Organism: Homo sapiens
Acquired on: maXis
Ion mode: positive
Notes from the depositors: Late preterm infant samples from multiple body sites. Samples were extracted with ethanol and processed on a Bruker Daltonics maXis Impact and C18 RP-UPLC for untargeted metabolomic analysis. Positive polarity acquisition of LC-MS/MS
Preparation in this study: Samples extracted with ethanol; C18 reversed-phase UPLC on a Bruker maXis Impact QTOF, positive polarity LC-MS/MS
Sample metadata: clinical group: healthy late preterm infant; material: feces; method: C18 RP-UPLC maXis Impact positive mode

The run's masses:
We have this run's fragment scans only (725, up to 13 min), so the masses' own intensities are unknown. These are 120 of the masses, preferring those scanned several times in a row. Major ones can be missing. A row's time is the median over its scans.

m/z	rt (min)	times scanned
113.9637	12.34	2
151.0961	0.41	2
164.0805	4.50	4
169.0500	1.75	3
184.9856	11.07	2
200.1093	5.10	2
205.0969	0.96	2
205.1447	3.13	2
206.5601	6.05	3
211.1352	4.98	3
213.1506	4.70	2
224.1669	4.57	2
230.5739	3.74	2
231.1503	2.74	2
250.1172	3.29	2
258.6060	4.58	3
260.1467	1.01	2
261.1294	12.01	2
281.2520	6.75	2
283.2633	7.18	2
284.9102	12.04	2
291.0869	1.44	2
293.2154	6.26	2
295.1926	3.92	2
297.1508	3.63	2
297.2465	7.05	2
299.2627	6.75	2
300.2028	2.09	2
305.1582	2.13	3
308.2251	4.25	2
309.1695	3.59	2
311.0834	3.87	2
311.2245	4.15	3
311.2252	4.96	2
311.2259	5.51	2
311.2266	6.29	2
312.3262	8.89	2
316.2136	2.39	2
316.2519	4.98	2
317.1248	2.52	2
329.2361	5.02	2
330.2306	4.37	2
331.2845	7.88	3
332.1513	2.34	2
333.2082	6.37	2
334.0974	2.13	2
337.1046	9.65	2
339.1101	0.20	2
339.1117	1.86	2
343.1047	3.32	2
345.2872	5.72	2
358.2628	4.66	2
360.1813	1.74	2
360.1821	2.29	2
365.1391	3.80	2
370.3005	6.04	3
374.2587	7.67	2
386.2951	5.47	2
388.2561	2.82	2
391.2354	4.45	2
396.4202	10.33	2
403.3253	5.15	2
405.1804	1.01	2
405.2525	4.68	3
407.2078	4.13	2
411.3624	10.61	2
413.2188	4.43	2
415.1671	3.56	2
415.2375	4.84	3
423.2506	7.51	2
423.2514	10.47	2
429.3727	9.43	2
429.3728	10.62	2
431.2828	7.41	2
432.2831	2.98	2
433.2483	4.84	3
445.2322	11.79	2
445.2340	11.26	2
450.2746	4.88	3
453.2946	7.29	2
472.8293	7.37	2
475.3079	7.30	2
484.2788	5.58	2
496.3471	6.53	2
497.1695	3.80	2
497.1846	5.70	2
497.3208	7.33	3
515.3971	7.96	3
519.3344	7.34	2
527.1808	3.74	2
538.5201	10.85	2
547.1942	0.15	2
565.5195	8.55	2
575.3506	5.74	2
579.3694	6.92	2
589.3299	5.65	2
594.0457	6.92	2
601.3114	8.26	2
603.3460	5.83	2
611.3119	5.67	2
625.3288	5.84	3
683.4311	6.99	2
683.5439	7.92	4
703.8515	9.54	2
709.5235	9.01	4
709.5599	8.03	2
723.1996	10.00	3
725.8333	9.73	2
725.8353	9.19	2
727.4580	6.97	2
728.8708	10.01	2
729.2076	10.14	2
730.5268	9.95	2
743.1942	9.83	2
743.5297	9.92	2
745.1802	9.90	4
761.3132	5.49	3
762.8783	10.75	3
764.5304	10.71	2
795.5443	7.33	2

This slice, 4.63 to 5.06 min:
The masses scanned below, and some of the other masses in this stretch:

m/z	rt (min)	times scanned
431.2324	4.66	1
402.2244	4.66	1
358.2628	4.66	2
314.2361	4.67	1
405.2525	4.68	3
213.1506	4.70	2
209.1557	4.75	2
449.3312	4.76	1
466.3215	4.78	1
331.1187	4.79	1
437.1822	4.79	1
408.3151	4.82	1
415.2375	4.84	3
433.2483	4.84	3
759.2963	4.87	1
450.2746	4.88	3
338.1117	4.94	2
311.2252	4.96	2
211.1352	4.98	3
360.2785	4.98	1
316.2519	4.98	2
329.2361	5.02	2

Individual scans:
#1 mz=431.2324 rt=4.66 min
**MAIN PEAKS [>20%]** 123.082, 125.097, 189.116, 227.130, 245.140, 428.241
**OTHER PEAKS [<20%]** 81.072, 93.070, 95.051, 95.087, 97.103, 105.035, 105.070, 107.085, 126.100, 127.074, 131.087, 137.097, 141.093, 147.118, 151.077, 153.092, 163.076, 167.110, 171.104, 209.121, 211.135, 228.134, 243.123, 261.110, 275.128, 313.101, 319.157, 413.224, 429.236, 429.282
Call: Ion formula probably C21H35O9+.
Peaks: m/z 319.157 C18H23O5+; m/z 245.140 C12H21O5+; m/z 243.123 C12H19O5+; m/z 227.130 C12H19O4+; m/z 211.135 C12H19O3+; m/z 163.076 C10H11O2+; m/z 153.092 C9H13O2+; m/z 151.077 C9H11O2+; m/z 147.118 C11H15+; m/z 141.093 C8H13O2+; m/z 137.097 C9H13O+; m/z 131.087 C10H11+; m/z 127.074 C7H11O2+; m/z 125.097 C8H13O+; m/z 123.082 C8H11O+; m/z 107.085 C8H11+; m/z 105.070 C8H9+; m/z 105.035 C7H5O+; m/z 97.103 C7H13+; m/z 95.087 C7H11+; m/z 95.051 C6H7O+; m/z 93.070 C7H9+; m/z 81.072 C6H9+

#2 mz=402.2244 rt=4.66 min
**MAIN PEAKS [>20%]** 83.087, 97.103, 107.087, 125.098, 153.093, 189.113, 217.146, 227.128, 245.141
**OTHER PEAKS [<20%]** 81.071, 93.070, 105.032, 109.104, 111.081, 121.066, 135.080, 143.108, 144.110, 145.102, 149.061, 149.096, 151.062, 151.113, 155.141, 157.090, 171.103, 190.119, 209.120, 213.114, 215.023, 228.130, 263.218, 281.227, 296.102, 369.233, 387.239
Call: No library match. Formula candidates: C18H32N3O7+, score 0.12. Fragments with one fitting formula: 107.087 C8H11+, 97.103 C7H13+, 83.087 C6H11+, 81.071 C6H9+.

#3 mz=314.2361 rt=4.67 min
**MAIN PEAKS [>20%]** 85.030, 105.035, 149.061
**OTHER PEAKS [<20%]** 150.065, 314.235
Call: Ion formula probably C17H32NO4+. This scan alone may not settle the call.
Peaks: m/z 314.235 C17H32NO4+ (precursor); m/z 149.061 C9H9O2+; m/z 105.035 C7H5O+; m/z 85.030 C4H5O2+

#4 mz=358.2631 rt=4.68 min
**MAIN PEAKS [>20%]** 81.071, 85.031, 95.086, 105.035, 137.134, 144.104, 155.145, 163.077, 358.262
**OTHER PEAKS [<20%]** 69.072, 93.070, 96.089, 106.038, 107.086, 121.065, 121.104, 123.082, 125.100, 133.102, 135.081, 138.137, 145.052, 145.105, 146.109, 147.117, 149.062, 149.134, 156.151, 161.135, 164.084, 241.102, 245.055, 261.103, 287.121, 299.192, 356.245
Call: Likely formula C19H35NO5 ([M+H]+, ion C19H36NO5+).
Peaks: m/z 358.262 C19H36NO5+ (precursor); m/z 163.077 C10H11O2+; m/z 161.135 C12H17+; m/z 155.145 C10H19O+; m/z 149.134 C11H17+; m/z 149.062 C9H9O2+; m/z 147.117 C11H15+; m/z 144.104 C7H14NO2+; m/z 137.134 C10H17+; m/z 135.081 C9H11O+; m/z 133.102 C10H13+; m/z 123.082 C8H11O+; m/z 121.104 C9H13+; m/z 121.065 C8H9O+; m/z 107.086 C8H11+; m/z 105.035 C7H5O+; m/z 95.086 C7H11+; m/z 93.070 C7H9+; m/z 81.071 C6H9+

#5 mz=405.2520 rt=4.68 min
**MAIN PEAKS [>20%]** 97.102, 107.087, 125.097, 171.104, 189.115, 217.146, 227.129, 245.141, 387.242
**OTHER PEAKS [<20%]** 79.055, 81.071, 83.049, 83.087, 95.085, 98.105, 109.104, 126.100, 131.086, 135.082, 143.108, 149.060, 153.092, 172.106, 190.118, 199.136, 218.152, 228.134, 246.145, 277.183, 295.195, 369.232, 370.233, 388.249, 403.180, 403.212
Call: Ion formula probably C20H37O8+.
Peaks: m/z 387.242 C20H35O7+ loss of H2O; m/z 369.232 C20H33O6+ loss of 2 H2O; m/z 295.195 C17H27O4+; m/z 277.183 C17H25O3+; m/z 245.141 C12H21O5+; m/z 227.129 C12H19O4+; m/z 217.146 C11H21O4+; m/z 199.136 C11H19O3+; m/z 189.115 C9H17O4+; m/z 171.104 C9H15O3+; m/z 153.092 C9H13O2+; m/z 149.060 C9H9O2+; m/z 143.108 C8H15O2+; m/z 135.082 C9H11O+; m/z 131.086 C10H11+; m/z 125.097 C8H13O+; m/z 107.087 C8H11+; m/z 97.102 C7H13+; m/z 95.085 C7H11+; m/z 83.087 C6H11+; m/z 83.049 C5H7O+; m/z 81.071 C6H9+; m/z 79.055 C6H7+

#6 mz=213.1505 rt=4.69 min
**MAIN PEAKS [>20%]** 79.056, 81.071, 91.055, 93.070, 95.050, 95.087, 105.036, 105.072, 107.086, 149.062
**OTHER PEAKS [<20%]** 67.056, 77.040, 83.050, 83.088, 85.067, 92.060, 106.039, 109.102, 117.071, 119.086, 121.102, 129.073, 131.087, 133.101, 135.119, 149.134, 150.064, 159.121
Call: The ion is C12H21O3+.
Peaks: m/z 149.134 C11H17+ loss of CH2O2 + H2O; m/z 135.119 C10H15+ loss of C2H6O3; m/z 133.101 C10H13+; m/z 131.087 C10H11+; m/z 121.102 C9H13+ loss of C3H8O3; m/z 119.086 C9H11+; m/z 117.071 C9H9+; m/z 109.102 C8H13+; m/z 107.086 C8H11+; m/z 105.072 C8H9+; m/z 95.087 C7H11+; m/z 95.050 C6H7O+; m/z 93.070 C7H9+; m/z 91.055 C7H7+; m/z 83.088 C6H11+; m/z 83.050 C5H7O+; m/z 81.071 C6H9+; m/z 79.056 C6H7+; m/z 77.040 C6H5+; m/z 67.056 C5H7+

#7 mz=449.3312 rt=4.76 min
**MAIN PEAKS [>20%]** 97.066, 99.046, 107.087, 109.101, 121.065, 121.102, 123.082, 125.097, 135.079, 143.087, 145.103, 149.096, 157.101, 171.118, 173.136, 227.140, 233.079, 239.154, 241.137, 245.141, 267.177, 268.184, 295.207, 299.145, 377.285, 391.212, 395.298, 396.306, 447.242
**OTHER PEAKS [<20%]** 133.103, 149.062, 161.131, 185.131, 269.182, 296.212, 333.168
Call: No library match. No formula scored well. Precursor loses 3 H2O to 395.298. Fragments with one fitting formula: 107.087 C8H11+.

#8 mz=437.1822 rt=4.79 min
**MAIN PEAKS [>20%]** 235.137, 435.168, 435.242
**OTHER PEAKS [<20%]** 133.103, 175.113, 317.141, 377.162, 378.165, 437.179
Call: Ion formula probably C20H30NaO9+. This scan alone may not settle the call. Some main peaks are unassigned, so the spectrum may be mixed.

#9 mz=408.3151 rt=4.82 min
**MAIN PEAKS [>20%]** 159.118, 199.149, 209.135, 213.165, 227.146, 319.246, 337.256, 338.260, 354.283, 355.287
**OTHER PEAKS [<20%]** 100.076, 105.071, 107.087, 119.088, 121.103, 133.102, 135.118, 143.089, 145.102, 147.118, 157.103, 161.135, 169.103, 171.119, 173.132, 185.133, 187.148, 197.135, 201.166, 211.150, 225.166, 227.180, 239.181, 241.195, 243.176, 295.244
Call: Likely formula C24H41NO4 ([M+H]+, ion C24H42NO4+). Likely class: Steroids and steroid derivatives.
Peaks: m/z 354.283 C24H36NO+ loss of 3 H2O; m/z 337.256 C24H33O+; m/z 319.246 C24H31+; m/z 295.244 C22H31+; m/z 213.165 C16H21+; m/z 211.150 C16H19+; m/z 209.135 C16H17+; m/z 201.166 C15H21+; m/z 199.149 C15H19+; m/z 197.135 C15H17+; m/z 187.148 C14H19+; m/z 185.133 C14H17+; m/z 173.132 C13H17+; m/z 171.119 C13H15+; m/z 169.103 C13H13+; m/z 161.135 C12H17+; m/z 159.118 C12H15+; m/z 157.103 C12H13+; m/z 147.118 C11H15+; m/z 145.102 C11H13+; m/z 135.118 C10H15+; m/z 133.102 C10H13+; m/z 121.103 C9H13+; m/z 107.087 C8H11+; m/z 105.071 C8H9+; m/z 100.076 C5H10NO+
Ranked candidates for C24H41NO4 [M+H]+: CC(CCC(N)=O)C1CCC2C3C(O)CC4CC(O)CCC4(C)C3CC(O)C12C (0.45); CC(CCC(=O)O)C1CCC2C3C(O)CC4CC(N)CCC4(C)C3CC(O)C12C (0.05); something else (0.50)

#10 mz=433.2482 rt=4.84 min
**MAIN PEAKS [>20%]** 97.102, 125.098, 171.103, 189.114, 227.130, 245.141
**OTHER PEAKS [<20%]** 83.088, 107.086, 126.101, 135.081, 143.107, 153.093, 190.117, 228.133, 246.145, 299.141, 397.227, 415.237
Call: Likely magnesium adduct ion: MgC18H39N3O5S+.

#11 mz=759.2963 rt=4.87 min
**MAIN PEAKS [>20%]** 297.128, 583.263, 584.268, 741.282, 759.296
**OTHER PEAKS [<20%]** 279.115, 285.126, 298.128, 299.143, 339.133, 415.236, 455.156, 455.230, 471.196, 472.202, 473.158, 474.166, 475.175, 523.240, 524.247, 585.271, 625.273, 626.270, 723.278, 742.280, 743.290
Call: Likely formula C39H42N4O12 ([M+H]+, ion C39H43N4O12+).
Peaks: m/z 759.296 C39H43N4O12+ (precursor); m/z 741.282 C39H41N4O11+ loss of H2O

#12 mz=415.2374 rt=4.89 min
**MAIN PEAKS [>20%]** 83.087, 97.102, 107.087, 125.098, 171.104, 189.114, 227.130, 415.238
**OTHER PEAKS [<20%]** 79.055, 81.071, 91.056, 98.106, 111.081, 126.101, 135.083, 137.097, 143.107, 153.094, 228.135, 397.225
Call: Ion formula probably C21H35O8+.
Peaks: m/z 415.238 C21H35O8+ (precursor); m/z 397.225 C21H33O7+ loss of H2O; m/z 227.130 C12H19O4+; m/z 189.114 C9H17O4+; m/z 171.104 C9H15O3+; m/z 143.107 C8H15O2+; m/z 137.097 C9H13O+; m/z 135.083 C9H11O+; m/z 125.098 C8H13O+; m/z 111.081 C7H11O+; m/z 107.087 C8H11+; m/z 97.102 C7H13+; m/z 91.056 C7H7+; m/z 83.087 C6H11+; m/z 81.071 C6H9+; m/z 79.055 C6H7+

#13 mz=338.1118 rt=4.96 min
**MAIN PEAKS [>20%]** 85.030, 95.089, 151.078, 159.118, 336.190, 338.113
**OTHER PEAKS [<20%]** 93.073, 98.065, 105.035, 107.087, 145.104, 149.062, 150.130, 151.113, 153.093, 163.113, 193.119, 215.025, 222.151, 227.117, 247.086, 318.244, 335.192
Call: Ion formula probably C18H18NaO5+. The selected precursor is its M+1 isotope peak.

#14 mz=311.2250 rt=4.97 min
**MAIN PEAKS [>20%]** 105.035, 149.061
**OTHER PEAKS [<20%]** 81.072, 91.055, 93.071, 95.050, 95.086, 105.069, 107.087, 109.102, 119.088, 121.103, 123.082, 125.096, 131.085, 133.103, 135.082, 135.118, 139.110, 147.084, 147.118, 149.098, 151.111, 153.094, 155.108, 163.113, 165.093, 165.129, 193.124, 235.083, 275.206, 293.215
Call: Ion formula probably C18H31O4+.
Peaks: m/z 293.215 C18H29O3+ loss of H2O; m/z 193.124 C12H17O2+; m/z 165.129 C11H17O+; m/z 165.093 C10H13O2+; m/z 163.113 C11H15O+; m/z 155.108 C9H15O2+; m/z 151.111 C10H15O+; m/z 149.098 C10H13O+; m/z 149.061 C9H9O2+; m/z 147.118 C11H15+; m/z 135.118 C10H15+; m/z 135.082 C9H11O+; m/z 133.103 C10H13+; m/z 131.085 C10H11+; m/z 125.096 C8H13O+; m/z 123.082 C8H11O+; m/z 121.103 C9H13+; m/z 119.088 C9H11+; m/z 109.102 C8H13+; m/z 107.087 C8H11+; m/z 105.069 C8H9+; m/z 105.035 C7H5O+; m/z 95.086 C7H11+; m/z 95.050 C6H7O+; m/z 93.071 C7H9+; m/z 91.055 C7H7+; m/z 81.072 C6H9+

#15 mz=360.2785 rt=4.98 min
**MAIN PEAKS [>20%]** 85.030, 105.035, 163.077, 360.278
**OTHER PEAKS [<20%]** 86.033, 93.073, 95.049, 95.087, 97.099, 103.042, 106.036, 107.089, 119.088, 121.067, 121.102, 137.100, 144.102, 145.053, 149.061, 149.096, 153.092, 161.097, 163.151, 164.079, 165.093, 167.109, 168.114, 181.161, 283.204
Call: The ion is C19H38NO5+.
Peaks: m/z 360.278 C19H38NO5+ (precursor); m/z 181.161 C12H21O+; m/z 165.093 C10H13O2+; m/z 163.151 C12H19+; m/z 163.077 C10H11O2+; m/z 161.097 C11H13O+; m/z 153.092 C9H13O2+; m/z 149.096 C10H13O+; m/z 149.061 C9H9O2+; m/z 144.102 C7H14NO2+; m/z 121.102 C9H13+; m/z 119.088 C9H11+; m/z 105.035 C7H5O+; m/z 95.087 C7H11+; m/z 95.049 C6H7O+; m/z 85.030 C4H5O2+

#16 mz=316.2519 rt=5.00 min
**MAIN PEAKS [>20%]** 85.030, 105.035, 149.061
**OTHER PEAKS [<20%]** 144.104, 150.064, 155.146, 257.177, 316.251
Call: The ion is C17H34NO4+. Likely class: Fatty Acyls.
Peaks: m/z 316.251 C17H34NO4+ (precursor); m/z 257.177 C14H25O4+ loss of C3H9N; m/z 149.061 C9H9O2+; m/z 144.104 C7H14NO2+; m/z 105.035 C7H5O+; m/z 85.030 C4H5O2+

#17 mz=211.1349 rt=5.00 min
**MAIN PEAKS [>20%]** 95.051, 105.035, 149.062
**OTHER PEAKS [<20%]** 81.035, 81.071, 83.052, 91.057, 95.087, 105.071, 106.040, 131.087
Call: Likely formula C12H18O3 ([M+H]+, ion C12H19O3+).
Peaks: m/z 149.062 C9H9O2+; m/z 131.087 C10H11+; m/z 105.071 C8H9+; m/z 105.035 C7H5O+; m/z 95.087 C7H11+; m/z 95.051 C6H7O+; m/z 81.071 C6H9+; m/z 81.035 C5H5O+

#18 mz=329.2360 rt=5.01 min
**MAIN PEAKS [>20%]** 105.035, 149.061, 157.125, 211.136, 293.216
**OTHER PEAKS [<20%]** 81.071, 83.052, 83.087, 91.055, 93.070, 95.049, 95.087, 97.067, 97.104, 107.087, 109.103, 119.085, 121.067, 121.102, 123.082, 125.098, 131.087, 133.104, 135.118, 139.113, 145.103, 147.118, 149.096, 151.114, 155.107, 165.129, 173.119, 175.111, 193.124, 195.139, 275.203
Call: A weak lead: FA 18:2;O3, C18H32O5, [M+H]+.
Peaks: m/z 275.203 C18H27O2+ loss of 3 H2O; m/z 211.136 C12H19O3+; m/z 195.139 C12H19O2+; m/z 175.111 C12H15O+; m/z 173.119 C9H17O3+; m/z 165.129 C11H17O+; m/z 157.125 C9H17O2+; m/z 155.107 C9H15O2+; m/z 151.114 C10H15O+; m/z 149.096 C10H13O+; m/z 149.061 C9H9O2+; m/z 147.118 C11H15+; m/z 145.103 C11H13+; m/z 139.113 C9H15O+; m/z 135.118 C10H15+; m/z 131.087 C10H11+; m/z 125.098 C8H13O+; m/z 123.082 C8H11O+; m/z 121.102 C9H13+; m/z 121.067 C8H9O+; m/z 119.085 C9H11+; m/z 109.103 C8H13+; m/z 107.087 C8H11+; m/z 105.035 C7H5O+; m/z 97.067 C6H9O+; m/z 95.087 C7H11+; m/z 95.049 C6H7O+; m/z 93.070 C7H9+; m/z 91.055 C7H7+; m/z 83.087 C6H11+; m/z 81.071 C6H9+

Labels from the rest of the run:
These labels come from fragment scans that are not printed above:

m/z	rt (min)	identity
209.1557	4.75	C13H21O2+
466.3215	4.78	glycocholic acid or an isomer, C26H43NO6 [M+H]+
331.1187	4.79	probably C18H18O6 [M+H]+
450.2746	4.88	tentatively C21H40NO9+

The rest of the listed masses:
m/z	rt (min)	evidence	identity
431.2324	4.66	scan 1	tentatively C21H35O9+
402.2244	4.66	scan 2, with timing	probably [M+2Na-H]+ of the molecule that gives 358.2628 (C19H35NO5)
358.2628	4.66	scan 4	probably C19H35NO5 [M+H]+
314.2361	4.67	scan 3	tentatively C17H32NO4+
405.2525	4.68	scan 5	tentatively C20H37O8+
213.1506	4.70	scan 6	C12H21O3+
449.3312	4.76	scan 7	no label
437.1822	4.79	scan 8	tentatively C20H30NaO9+ (the spectrum may be mixed)
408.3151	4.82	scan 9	probably C24H41NO4 [M+H]+
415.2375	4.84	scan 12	tentatively C21H35O8+
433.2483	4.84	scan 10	probably a magnesium adduct ion
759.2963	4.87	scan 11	probably C39H42N4O12 [M+H]+
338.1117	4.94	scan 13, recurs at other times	perhaps an isotope peak of C18H18NaO5+ (perhaps background, or a peak's tail)
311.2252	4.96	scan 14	tentatively C18H31O4+
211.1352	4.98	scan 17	probably C12H18O3 [M+H]+
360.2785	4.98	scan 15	C19H38NO5+
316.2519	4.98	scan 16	C17H34NO4+
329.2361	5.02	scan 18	tentatively FA 18:2;O3, C18H32O5 [M+H]+

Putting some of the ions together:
- At 4.66 min, 2 masses probably come from one molecule, C19H35NO5: 358.2628 [M+H]+ and 402.2244 [M+2Na-H]+.